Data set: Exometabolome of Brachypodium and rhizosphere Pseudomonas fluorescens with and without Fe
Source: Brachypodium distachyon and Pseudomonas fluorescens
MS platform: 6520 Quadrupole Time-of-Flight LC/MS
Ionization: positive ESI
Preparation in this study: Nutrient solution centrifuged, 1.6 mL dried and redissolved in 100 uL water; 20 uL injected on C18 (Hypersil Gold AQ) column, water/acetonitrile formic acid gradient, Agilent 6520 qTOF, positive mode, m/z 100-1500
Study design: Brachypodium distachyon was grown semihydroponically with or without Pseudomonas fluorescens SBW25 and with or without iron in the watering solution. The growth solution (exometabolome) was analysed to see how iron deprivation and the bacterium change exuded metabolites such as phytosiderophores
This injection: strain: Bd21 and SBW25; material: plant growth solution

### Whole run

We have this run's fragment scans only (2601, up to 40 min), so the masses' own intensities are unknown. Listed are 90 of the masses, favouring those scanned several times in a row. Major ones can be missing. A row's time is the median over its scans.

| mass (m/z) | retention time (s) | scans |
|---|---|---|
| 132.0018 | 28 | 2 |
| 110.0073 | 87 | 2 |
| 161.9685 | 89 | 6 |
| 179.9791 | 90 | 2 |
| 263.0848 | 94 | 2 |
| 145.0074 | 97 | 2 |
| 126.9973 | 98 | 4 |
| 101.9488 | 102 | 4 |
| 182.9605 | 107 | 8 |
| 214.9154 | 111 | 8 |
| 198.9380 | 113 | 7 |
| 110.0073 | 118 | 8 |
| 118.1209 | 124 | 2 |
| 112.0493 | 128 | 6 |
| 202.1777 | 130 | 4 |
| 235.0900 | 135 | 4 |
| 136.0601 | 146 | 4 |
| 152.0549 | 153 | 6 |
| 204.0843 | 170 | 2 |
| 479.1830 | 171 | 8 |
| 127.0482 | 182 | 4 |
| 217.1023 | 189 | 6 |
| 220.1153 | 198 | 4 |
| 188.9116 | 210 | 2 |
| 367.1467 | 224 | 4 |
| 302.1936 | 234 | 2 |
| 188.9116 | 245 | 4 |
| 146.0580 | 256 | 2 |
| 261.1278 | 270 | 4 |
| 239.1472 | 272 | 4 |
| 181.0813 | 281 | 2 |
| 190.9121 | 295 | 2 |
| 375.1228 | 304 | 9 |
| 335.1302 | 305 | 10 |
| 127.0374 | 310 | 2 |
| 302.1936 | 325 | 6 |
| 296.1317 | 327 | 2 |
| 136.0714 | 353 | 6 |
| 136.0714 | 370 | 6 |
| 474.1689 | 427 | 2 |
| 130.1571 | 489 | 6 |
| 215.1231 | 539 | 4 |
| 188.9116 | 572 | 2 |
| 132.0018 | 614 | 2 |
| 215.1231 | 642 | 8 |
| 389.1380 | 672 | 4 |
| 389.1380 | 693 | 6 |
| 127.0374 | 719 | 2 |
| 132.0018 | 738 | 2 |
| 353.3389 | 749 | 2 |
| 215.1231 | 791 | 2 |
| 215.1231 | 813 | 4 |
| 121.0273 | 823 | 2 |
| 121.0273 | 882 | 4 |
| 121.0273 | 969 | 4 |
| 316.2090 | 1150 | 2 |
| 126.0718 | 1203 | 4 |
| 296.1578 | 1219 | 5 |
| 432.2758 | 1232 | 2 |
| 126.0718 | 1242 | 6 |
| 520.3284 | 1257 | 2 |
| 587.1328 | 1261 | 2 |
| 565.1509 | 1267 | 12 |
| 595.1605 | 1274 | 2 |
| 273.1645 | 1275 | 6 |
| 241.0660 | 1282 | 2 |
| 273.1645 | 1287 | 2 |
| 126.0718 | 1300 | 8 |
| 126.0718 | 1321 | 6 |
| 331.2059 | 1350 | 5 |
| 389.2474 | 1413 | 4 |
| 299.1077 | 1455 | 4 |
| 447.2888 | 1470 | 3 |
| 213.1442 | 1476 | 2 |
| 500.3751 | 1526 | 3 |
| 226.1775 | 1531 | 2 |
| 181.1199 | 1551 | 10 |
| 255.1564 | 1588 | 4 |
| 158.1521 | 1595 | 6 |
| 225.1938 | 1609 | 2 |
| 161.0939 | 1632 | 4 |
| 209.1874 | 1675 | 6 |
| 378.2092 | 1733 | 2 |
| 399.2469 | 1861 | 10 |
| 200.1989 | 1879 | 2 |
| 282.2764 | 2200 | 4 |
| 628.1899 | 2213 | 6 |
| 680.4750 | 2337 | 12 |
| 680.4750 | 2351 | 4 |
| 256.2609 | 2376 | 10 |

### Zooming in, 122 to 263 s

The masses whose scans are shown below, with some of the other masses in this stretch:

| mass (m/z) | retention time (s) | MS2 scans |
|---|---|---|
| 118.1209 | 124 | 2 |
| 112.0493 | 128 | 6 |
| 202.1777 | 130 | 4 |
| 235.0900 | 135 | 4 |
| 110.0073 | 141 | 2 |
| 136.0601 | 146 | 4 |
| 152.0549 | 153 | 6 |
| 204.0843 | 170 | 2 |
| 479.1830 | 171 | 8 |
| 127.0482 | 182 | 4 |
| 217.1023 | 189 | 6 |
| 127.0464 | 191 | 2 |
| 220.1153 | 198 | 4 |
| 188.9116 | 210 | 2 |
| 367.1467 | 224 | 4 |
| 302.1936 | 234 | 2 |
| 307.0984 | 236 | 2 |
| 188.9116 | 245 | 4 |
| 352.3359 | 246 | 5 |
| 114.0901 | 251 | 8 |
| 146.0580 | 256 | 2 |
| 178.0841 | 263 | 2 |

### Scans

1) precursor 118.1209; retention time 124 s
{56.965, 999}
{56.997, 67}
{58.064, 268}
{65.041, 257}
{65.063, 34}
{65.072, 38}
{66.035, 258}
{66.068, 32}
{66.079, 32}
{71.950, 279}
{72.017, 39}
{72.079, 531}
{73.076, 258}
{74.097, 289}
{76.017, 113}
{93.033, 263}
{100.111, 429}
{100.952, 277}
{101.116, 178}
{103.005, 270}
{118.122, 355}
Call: Ion formula probably C6H16NO+. The call may need more than this one scan. Much of the strong signal is not assigned to this ion.

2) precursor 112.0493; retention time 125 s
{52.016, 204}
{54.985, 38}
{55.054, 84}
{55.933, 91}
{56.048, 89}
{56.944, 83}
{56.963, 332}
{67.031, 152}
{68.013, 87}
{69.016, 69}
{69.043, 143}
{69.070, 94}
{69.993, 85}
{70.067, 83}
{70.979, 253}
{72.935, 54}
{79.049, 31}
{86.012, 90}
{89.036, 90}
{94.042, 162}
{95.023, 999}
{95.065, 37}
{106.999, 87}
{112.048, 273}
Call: Likely formula C4H5N3O ([M+H]+, ion C4H6N3O+). (p = 0.99).
Annotated peaks:
m/z 95.023 C4H3N2O+ (loss of NH3)
m/z 69.043 C3H5N2+ (loss of HNCO)
m/z 68.013 C3H2NO+ (loss of CH4N2)
m/z 56.048 C3H6N+ (loss of CN2O)
Candidates for C4H5N3O [M+H]+, with the chance of each:
Cytosine, N=c1ccnc(O)[nH]1 0.18
something else 0.82

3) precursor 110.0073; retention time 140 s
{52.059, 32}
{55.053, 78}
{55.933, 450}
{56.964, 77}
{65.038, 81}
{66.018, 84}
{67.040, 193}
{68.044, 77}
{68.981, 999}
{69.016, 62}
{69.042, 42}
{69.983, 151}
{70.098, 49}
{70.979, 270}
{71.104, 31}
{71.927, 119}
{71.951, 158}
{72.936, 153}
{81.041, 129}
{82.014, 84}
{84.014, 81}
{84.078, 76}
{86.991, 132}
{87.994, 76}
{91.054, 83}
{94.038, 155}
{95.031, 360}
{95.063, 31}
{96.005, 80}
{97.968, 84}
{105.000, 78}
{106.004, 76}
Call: No confident formula. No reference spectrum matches.

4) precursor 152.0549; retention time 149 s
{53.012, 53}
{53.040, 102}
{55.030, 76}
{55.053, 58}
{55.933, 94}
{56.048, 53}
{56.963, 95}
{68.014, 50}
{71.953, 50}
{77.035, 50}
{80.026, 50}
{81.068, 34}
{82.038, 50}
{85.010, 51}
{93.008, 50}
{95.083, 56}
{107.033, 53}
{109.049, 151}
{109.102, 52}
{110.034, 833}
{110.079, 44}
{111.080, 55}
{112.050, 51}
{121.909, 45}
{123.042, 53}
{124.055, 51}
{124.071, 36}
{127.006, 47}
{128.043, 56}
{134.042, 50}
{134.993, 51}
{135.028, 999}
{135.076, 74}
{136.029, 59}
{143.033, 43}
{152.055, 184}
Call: Ion formula C5H6N5O+; adduct and structure open. (p = 1.00). Class: Imidazopyrimidines.
Annotated peaks:
m/z 152.055 C5H6N5O+ (precursor)
m/z 135.028 C5H3N4O+ (loss of NH3)
m/z 112.050 C4H6N3O+ (loss of CN2)
m/z 110.034 C4H4N3O+ (loss of CH2N2)
m/z 109.049 C4H5N4+ (loss of HNCO)
m/z 93.008 C4HN2O+ (loss of CH5N3)
m/z 68.014 C3H2NO+ (loss of C2H4N4)
m/z 56.048 C3H6N+ (loss of C2N4O)
m/z 53.012 C2HN2+ (loss of C3H5N3O)

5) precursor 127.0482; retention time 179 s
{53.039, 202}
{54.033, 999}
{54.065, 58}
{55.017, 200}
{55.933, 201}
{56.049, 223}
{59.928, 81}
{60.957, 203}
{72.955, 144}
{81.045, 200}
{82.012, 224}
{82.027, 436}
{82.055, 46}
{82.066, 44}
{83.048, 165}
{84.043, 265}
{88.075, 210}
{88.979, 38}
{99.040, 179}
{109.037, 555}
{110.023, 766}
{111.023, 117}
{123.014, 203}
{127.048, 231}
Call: Losses from the precursor: NH3 to 110.023, H2O to 109.037, HNCO to 84.043, CH3NO to 82.027. By mass alone: 110.023 C5H4NO2+, 84.043 C4H6NO+, 82.027 C4H4NO+, 56.049 C3H6N+, 55.017 C3H3O+, 54.033 C3H4N+. No confident formula. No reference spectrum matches.

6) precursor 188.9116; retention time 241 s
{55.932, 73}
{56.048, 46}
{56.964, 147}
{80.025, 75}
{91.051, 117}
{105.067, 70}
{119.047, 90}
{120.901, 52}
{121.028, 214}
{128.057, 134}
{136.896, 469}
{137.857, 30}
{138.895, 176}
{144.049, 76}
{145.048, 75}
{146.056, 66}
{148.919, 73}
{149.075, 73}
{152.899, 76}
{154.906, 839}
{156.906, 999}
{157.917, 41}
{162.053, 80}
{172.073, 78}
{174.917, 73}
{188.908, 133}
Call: Reads as inorganic or metal-containing ion. (p = 0.80)

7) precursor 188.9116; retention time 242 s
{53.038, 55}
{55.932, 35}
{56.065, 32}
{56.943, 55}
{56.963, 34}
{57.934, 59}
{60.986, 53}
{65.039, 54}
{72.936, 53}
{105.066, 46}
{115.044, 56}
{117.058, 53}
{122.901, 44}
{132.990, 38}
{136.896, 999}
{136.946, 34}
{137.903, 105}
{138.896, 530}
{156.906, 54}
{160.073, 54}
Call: Reads as inorganic or metal-containing ion. (p = 0.80)

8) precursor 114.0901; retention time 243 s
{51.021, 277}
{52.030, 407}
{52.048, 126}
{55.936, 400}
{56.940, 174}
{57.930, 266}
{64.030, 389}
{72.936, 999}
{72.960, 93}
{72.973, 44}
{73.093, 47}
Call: Ion formula probably C6H12NO+. A better scan would help confirm this. Much of the strong signal is not assigned to this ion.

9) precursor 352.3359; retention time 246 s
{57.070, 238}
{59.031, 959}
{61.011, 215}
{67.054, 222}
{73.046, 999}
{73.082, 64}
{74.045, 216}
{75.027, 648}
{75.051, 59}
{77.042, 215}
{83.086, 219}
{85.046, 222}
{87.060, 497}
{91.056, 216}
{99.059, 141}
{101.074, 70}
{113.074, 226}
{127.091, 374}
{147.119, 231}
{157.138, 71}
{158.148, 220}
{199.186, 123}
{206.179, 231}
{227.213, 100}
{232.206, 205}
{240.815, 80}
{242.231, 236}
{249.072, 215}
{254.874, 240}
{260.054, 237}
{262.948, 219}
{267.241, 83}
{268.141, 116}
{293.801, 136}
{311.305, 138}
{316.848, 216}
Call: By mass alone: 83.086 C6H11+, 67.054 C5H7+, 57.070 C4H9+. No confident formula. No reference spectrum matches.

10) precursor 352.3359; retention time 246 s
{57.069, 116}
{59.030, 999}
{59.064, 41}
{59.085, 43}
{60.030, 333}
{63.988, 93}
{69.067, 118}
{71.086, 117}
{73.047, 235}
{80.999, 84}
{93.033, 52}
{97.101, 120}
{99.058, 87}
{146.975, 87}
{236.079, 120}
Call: By mass alone: 97.101 C7H13+, 71.086 C5H11+, 57.069 C4H9+. No confident formula. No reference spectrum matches.

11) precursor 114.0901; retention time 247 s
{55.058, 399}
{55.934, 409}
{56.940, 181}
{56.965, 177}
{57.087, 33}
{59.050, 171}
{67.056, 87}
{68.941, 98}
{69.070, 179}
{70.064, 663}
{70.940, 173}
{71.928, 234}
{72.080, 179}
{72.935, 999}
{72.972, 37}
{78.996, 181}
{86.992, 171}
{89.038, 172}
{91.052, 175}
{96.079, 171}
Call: Likely formula C6H11NO ([M+H]+, ion C6H12NO+). Much of the strong signal is not assigned to this ion.

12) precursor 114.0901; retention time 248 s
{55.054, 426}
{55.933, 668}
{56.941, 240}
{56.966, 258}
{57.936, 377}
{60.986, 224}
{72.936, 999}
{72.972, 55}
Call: Reads as inorganic or metal-containing ion. (p = 0.80)

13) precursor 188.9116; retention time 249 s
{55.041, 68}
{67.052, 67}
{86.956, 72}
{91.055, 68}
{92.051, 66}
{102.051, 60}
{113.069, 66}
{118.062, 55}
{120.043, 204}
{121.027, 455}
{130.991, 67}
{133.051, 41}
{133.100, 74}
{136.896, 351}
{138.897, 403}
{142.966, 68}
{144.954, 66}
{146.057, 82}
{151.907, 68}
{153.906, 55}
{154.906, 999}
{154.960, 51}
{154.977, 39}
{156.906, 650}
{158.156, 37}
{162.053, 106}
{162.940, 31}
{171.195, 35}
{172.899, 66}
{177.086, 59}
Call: Reads as inorganic or metal-containing ion. (p = 0.80)

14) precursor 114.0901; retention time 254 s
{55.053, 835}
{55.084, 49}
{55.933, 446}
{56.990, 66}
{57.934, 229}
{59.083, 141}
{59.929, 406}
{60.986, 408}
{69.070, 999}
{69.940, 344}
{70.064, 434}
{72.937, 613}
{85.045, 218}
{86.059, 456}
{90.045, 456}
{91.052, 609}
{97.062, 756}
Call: Likely formula C6H11NO ([M+H]+, ion C6H12NO+). Much of the strong signal is not assigned to this ion.

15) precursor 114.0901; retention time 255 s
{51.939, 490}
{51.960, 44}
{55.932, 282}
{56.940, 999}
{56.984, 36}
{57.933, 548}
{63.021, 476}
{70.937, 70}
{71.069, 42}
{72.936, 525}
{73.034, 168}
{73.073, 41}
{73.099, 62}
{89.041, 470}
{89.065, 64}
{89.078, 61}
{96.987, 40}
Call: Ion formula probably C6H12NO+. A better scan would help confirm this. Much of the strong signal is not assigned to this ion.

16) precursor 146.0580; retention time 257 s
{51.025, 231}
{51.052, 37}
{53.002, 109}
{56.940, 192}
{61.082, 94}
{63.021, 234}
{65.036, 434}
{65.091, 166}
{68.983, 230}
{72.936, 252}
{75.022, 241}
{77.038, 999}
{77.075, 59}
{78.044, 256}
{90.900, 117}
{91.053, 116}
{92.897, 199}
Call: Ion formula probably C9H8NO+. A better scan would help confirm this. Much of the strong signal is not assigned to this ion.

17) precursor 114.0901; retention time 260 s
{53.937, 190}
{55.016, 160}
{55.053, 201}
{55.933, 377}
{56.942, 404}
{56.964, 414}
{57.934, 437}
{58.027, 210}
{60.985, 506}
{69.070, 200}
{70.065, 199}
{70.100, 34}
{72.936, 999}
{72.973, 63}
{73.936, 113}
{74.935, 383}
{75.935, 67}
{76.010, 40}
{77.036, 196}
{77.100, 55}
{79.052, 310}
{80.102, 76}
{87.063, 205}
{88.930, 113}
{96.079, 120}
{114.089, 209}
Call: Ion formula probably C6H12NO+. A better scan would help confirm this. Much of the strong signal is not assigned to this ion.

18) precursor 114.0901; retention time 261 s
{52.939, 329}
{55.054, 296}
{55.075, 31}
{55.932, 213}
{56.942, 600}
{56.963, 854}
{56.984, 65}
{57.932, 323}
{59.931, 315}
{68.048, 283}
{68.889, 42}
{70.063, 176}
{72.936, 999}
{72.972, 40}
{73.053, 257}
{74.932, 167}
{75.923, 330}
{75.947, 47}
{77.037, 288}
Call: Ion formula probably C6H12NO+. Much of the strong signal is not assigned to this ion.

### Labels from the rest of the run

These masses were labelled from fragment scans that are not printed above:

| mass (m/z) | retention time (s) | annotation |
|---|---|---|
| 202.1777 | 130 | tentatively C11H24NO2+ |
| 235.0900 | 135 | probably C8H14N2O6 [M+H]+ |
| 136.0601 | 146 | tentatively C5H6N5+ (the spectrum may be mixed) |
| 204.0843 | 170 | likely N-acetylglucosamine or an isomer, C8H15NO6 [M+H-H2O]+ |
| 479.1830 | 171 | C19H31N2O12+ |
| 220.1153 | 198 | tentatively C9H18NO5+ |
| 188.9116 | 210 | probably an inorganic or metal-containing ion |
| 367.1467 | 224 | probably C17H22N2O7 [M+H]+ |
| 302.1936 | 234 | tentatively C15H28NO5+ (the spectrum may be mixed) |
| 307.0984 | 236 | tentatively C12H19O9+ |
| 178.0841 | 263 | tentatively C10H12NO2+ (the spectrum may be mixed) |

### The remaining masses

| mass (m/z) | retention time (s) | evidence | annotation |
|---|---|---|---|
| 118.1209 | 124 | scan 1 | tentatively C6H16NO+ (the spectrum may be mixed) |
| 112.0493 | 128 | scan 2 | probably C4H5N3O [M+H]+ |
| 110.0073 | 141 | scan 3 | unknown |
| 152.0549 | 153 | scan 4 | C5H6N5O+ |
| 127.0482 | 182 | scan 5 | unknown |
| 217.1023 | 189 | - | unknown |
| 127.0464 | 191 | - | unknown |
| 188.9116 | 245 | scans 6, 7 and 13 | probably an inorganic or metal-containing ion |
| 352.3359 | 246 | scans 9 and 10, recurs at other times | unknown (perhaps background, or a peak's tail) |
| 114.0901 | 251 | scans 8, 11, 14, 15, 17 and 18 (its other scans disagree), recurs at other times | probably C6H11NO [M+H]+ (the spectrum may be mixed) (perhaps background, or a peak's tail) |
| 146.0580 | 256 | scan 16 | tentatively C9H8NO+ (the spectrum may be mixed) |